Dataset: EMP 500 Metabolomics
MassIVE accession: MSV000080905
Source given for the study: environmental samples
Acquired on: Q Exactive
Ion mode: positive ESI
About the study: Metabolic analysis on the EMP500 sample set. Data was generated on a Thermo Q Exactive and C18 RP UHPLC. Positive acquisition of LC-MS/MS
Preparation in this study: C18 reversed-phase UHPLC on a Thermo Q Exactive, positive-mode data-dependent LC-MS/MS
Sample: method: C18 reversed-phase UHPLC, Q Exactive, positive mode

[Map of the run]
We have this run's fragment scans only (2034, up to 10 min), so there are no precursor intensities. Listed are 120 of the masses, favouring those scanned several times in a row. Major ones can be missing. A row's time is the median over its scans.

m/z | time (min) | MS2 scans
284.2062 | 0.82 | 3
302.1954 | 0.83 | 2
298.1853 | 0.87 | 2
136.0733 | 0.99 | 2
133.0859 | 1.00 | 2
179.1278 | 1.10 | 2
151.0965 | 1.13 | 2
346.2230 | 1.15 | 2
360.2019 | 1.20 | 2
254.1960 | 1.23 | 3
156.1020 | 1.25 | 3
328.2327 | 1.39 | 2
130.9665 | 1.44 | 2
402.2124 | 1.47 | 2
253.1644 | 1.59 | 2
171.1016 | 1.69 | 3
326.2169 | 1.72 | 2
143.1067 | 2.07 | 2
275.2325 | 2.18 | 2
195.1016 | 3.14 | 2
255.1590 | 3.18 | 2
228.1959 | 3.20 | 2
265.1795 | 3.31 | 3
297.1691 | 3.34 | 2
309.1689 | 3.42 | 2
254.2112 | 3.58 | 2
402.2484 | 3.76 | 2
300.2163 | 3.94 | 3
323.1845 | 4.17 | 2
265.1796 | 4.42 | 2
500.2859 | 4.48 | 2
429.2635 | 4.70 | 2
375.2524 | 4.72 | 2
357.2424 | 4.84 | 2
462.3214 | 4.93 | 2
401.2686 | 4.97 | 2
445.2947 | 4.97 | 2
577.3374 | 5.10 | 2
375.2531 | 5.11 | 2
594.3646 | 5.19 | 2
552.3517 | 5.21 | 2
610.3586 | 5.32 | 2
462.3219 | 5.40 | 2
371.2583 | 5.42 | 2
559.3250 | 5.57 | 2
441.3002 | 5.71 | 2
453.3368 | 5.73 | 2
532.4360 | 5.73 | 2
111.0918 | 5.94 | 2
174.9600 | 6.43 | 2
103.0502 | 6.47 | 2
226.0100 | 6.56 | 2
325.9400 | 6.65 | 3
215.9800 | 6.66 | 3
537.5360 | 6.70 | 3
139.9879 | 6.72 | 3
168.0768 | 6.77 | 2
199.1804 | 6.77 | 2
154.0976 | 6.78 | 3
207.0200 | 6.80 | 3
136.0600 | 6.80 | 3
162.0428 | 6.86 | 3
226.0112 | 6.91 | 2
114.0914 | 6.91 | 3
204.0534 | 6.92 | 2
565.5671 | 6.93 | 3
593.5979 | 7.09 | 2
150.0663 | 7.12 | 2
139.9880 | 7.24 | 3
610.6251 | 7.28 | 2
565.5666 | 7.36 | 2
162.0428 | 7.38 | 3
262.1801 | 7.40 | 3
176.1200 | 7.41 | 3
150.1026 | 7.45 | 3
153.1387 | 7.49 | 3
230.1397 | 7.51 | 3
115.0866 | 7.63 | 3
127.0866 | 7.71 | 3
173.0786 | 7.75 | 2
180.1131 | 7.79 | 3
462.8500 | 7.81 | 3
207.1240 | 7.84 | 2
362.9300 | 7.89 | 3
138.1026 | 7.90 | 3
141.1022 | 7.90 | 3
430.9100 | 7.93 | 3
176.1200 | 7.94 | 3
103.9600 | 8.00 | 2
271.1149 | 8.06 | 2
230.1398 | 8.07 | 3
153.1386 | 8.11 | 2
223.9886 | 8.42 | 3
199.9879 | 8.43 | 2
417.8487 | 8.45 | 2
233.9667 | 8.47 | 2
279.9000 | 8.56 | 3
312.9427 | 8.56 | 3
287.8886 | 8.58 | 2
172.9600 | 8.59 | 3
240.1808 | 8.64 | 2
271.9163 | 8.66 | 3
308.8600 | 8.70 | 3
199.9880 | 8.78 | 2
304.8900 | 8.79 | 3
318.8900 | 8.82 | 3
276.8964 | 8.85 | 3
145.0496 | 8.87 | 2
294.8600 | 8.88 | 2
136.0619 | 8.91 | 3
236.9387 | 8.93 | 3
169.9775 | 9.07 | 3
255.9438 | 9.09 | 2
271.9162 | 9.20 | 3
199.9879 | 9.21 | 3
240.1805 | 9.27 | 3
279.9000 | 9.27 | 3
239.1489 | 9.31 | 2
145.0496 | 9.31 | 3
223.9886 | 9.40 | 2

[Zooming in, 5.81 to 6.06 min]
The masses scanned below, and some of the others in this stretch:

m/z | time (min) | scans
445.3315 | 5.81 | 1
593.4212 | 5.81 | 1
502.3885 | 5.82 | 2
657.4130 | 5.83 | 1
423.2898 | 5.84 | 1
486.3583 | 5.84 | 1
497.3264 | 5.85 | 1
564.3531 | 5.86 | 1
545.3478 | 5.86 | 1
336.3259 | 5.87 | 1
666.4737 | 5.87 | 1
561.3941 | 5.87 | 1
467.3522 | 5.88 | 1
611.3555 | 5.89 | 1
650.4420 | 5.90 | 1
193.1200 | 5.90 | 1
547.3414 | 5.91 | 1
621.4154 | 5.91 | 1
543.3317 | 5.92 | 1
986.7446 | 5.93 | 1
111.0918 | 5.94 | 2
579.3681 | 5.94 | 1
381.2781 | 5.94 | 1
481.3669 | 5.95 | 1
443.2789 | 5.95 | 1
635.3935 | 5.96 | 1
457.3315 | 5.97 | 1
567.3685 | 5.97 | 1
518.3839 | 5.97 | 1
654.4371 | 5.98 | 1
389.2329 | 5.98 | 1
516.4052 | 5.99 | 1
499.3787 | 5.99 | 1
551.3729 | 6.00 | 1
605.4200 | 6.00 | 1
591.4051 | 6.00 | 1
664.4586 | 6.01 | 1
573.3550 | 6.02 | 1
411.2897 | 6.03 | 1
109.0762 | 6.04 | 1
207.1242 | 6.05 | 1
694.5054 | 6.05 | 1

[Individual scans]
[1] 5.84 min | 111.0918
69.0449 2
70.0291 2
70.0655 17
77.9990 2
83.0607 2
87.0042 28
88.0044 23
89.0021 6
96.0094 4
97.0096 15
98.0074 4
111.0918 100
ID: The ion is C6H11N2+. This scan alone may not settle the call.

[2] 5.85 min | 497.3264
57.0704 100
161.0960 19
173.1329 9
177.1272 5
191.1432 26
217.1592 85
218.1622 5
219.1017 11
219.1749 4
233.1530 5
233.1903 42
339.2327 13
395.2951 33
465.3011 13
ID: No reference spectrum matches. Formula candidates: C31H45O5+, score 0.61. If C31H45O5+: assigned product ions: 465.3011 C30H41O4+, 395.2951 C27H39O2+, 339.2327 C23H31O2+, 233.1903 C16H25O+, 233.1530 C15H21O2+, 219.1749 C15H23O+, 219.1017 C13H15O3+, 217.1592 C15H21O+, 191.1432 C13H19O+, 177.1272 C12H17O+, 173.1329 C13H17+, 161.0960 C11H13O+, 57.0704 C4H9+. Precursor loses CH4O to 465.3011.

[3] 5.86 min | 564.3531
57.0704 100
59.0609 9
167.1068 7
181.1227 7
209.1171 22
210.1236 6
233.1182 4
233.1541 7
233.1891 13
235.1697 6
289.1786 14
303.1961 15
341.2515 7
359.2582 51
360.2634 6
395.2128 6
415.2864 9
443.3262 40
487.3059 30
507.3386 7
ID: Ion formula probably C31H50NO8+.
Annotated peaks: 487.3059 = C29H43O6+ (loss of C2H7NO2); 415.2864 = C26H39O4+; 359.2582 = C23H35O3+; 303.1961 = C19H27O3+; 289.1786 = C18H25O3+; 235.1697 = C15H23O2+; 233.1891 = C16H25O+; 233.1541 = C15H21O2+; 233.1182 = C14H17O3+; 209.1171 = C12H17O3+; 181.1227 = C11H17O2+; 167.1068 = C10H15O2+; 57.0704 = C4H9+

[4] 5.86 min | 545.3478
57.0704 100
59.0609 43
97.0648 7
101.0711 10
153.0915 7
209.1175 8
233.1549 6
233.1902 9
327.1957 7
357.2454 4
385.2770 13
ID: Ion formula probably C32H49O7+. This scan alone may not settle the call.
Annotated peaks: 327.1957 = C21H27O3+; 233.1902 = C16H25O+; 233.1549 = C15H21O2+; 209.1175 = C12H17O3+; 153.0915 = C9H13O2+; 97.0648 = C6H9O+; 57.0704 = C4H9+

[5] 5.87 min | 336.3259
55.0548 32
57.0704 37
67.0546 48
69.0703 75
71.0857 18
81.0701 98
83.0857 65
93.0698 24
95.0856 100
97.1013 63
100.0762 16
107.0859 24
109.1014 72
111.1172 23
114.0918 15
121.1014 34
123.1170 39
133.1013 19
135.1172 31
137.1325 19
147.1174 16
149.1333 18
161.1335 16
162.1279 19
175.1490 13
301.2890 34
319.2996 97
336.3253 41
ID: A weak lead: FA 22:2 amide, C22H41NO, [M+H]+.
Annotated peaks: 336.3253 = precursor; 319.2996 = C22H39O+ (loss of NH3); 301.2890 = C22H37+ (loss of H2O + NH3); 175.1490 = C13H19+; 162.1279 = C11H16N+; 161.1335 = C12H17+; 149.1333 = C11H17+; 147.1174 = C11H15+; 137.1325 = C10H17+; 135.1172 = C10H15+; 133.1013 = C10H13+; 123.1170 = C9H15+; 121.1014 = C9H13+; 114.0918 = C6H12NO+; 111.1172 = C8H15+; 109.1014 = C8H13+; 107.0859 = C8H11+; 100.0762 = C5H10NO+; 97.1013 = C7H13+; 95.0856 = C7H11+; 93.0698 = C7H9+; 83.0857 = C6H11+; 81.0701 = C6H9+; 71.0857 = C5H11+; 69.0703 = C5H9+; 67.0546 = C5H7+; 57.0704 = C4H9+; 55.0548 = C4H7+

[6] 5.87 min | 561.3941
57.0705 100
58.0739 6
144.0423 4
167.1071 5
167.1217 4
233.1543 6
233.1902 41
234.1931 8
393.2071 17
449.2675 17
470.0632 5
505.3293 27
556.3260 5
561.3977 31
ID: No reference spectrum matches. Formula candidates: C37H53O4+, score 0.39. Fragments with one fitting formula: 57.0705 C4H9+.

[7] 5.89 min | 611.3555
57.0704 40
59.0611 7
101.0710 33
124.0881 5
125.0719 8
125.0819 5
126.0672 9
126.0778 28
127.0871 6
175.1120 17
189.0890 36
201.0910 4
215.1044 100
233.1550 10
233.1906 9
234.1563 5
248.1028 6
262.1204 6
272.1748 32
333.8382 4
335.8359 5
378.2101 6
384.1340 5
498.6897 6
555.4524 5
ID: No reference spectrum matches. No formula scored well. Fragments with one fitting formula: 127.0871 C6H11N2O+, 125.0819 C5H9N4+, 125.0719 C6H9N2O+, 101.0710 C4H9N2O+, 59.0611 C2H7N2+, 57.0704 C4H9+.

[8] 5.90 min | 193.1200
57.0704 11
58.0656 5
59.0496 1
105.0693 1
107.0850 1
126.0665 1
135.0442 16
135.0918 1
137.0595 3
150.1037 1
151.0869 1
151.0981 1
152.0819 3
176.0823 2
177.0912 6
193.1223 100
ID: C12H17O2+; most likely C12H16O2 as [M+H]+. No structure assigned.
Annotated peaks: 193.1223 = precursor; 177.0912 = C11H13O2+ (loss of CH4); 137.0595 = C8H9O2+ (loss of C4H8); 135.0442 = C8H7O2+ (loss of C4H10); 107.0850 = C8H11+ (loss of C4H6O2); 105.0693 = C8H9+ (loss of C4H8O2); 59.0496 = C3H7O+; 57.0704 = C4H9+

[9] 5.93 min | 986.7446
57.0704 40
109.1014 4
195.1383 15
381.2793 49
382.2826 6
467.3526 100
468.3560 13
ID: Ion formula probably C62H100NO8+. Another ion of the same compound would help confirm this.
Annotated peaks: 467.3526 = C31H47O3+; 381.2793 = C26H37O2+; 195.1383 = C12H19O2+; 109.1014 = C8H13+; 57.0704 = C4H9+

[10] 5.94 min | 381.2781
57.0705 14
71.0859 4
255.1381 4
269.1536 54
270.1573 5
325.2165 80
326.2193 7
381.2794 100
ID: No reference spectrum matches. Formula candidates: C26H37O2+, score 0.80. If C26H37O2+: assigned ions: 325.2165 C22H29O2+, 269.1536 C18H21O2+, 255.1381 C17H19O2+, 71.0859 C5H11+, 57.0705 C4H9+. Precursor loses C4H8 to 325.2165.

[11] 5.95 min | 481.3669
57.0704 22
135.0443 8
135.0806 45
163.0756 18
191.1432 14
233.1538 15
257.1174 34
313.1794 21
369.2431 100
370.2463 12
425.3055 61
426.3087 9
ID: Ion formula probably C32H49O3+.
Annotated peaks: 425.3055 = C28H41O3+ (loss of C4H8); 369.2431 = C24H33O3+; 313.1794 = C20H25O3+; 257.1174 = C16H17O3+; 233.1538 = C15H21O2+; 191.1432 = C13H19O+; 163.0756 = C10H11O2+; 135.0806 = C9H11O+; 135.0443 = C8H7O2+; 57.0704 = C4H9+

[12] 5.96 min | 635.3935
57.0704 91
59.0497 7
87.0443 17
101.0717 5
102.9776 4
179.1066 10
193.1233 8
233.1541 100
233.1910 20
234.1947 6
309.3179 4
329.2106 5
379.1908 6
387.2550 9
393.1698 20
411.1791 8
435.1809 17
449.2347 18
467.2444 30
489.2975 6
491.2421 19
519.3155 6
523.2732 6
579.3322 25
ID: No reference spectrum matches. Formula candidates: C39H55O7+, score 0.37. Precursor loses C4H8 to 579.3322. Fragments with one fitting formula: 101.0717 C4H9N2O+, 87.0443 C4H7O2+, 59.0497 C3H7O+, 57.0704 C4H9+.

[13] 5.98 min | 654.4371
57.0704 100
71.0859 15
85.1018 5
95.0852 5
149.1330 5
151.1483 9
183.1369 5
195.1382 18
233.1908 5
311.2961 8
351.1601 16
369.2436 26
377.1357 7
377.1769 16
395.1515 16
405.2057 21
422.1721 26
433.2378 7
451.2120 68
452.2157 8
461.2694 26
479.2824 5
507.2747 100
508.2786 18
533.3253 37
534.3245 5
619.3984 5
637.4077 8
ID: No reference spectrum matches. No formula scored well. Fragments with one fitting formula: 151.1483 C11H19+, 149.1330 C11H17+, 85.1018 C6H13+, 71.0859 C5H11+, 57.0704 C4H9+.

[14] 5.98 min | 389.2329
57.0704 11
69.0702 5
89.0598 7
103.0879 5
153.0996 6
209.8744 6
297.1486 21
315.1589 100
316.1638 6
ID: Ion formula probably C23H33O5+.
Annotated peaks: 315.1589 = C19H23O4+ (loss of C4H10O); 69.0702 = C5H9+; 57.0704 = C4H9+

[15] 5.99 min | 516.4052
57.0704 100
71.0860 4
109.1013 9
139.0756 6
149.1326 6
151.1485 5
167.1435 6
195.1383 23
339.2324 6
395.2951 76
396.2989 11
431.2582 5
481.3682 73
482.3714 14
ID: Ion formula probably C32H54NO4+.
Annotated peaks: 481.3682 = C32H49O3+ (loss of H2O + NH3); 195.1383 = C12H19O2+; 167.1435 = C11H19O+; 151.1485 = C11H19+; 149.1326 = C11H17+; 139.0756 = C8H11O2+; 109.1013 = C8H13+; 71.0860 = C5H11+; 57.0704 = C4H9+

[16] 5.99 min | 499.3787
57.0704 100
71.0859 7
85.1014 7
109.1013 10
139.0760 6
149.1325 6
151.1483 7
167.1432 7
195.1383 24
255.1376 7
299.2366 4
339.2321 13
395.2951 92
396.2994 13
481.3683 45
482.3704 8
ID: The ion is C32H51O4+.
Annotated peaks: 481.3683 = C32H49O3+ (loss of H2O); 395.2951 = C27H39O2+; 339.2321 = C23H31O2+; 299.2366 = C21H31O+; 255.1376 = C17H19O2+; 195.1383 = C12H19O2+; 167.1432 = C11H19O+; 151.1483 = C11H19+; 149.1325 = C11H17+; 139.0760 = C8H11O2+; 109.1013 = C8H13+; 85.1014 = C6H13+; 71.0859 = C5H11+; 57.0704 = C4H9+

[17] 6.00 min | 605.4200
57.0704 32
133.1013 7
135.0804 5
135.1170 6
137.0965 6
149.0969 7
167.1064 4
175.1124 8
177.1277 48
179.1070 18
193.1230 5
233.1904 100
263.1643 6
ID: Ion formula probably C39H57O5+.
Annotated peaks: 263.1643 = C16H23O3+; 233.1904 = C16H25O+; 193.1230 = C12H17O2+; 179.1070 = C11H15O2+; 177.1277 = C12H17O+; 175.1124 = C12H15O+; 167.1064 = C10H15O2+; 149.0969 = C10H13O+; 137.0965 = C9H13O+; 135.1170 = C10H15+; 135.0804 = C9H11O+; 133.1013 = C10H13+; 57.0704 = C4H9+

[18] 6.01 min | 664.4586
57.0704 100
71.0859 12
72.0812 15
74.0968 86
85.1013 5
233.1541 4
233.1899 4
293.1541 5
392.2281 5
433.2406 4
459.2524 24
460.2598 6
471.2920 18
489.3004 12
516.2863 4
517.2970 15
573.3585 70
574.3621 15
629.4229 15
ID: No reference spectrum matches. No formula scored well. Precursor loses H2O + NH3 to 629.4229. Fragments with one fitting formula: 85.1013 C6H13+, 74.0968 C4H12N+, 72.0812 C4H10N+, 71.0859 C5H11+, 57.0704 C4H9+.

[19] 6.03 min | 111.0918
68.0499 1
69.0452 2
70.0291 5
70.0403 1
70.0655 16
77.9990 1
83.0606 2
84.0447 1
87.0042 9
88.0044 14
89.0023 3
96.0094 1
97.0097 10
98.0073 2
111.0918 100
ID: The ion is C6H11N2+. This scan alone may not settle the call.

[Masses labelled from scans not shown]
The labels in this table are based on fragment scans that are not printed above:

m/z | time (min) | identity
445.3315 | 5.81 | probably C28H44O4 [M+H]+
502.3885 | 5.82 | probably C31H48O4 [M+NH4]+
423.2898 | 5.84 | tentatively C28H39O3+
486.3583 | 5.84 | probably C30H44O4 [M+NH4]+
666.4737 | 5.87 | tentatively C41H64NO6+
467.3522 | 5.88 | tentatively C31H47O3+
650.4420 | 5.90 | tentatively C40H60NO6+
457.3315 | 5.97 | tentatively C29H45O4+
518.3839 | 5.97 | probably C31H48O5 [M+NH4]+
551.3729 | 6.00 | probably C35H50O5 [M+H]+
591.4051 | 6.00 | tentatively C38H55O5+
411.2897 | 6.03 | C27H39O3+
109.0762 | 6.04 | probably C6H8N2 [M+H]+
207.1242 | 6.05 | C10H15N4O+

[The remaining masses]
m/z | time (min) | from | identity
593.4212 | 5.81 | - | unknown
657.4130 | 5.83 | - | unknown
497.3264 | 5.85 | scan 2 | unknown
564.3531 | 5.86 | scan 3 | tentatively C31H50NO8+
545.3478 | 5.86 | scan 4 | tentatively C32H49O7+
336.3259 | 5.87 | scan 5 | tentatively FA 22:2 amide, C22H41NO [M+H]+, usually a lab contaminant
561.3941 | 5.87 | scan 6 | unknown
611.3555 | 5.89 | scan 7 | unknown
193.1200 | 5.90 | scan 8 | probably C12H16O2 [M+H]+
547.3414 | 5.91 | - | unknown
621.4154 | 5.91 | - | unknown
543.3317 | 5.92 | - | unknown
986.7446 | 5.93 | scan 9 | tentatively C62H100NO8+
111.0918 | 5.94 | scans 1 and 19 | probably C6H11N2+
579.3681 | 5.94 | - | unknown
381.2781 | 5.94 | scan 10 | unknown
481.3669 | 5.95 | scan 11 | tentatively C32H49O3+
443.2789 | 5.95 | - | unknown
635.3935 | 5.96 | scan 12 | unknown
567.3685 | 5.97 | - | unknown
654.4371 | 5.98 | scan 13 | unknown
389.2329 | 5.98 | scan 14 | tentatively C23H33O5+
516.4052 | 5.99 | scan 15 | tentatively C32H54NO4+
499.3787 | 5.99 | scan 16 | C32H51O4+
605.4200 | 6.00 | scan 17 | tentatively C39H57O5+
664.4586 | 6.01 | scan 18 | unknown
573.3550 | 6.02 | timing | probably [M+Na]+ of the molecule that gives 551.3729 (C35H50O5)
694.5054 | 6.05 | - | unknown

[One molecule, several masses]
- At 6.00 min, 2 masses probably come from one molecule, C35H50O5: 551.3729 [M+H]+ and 573.3550 [M+Na]+.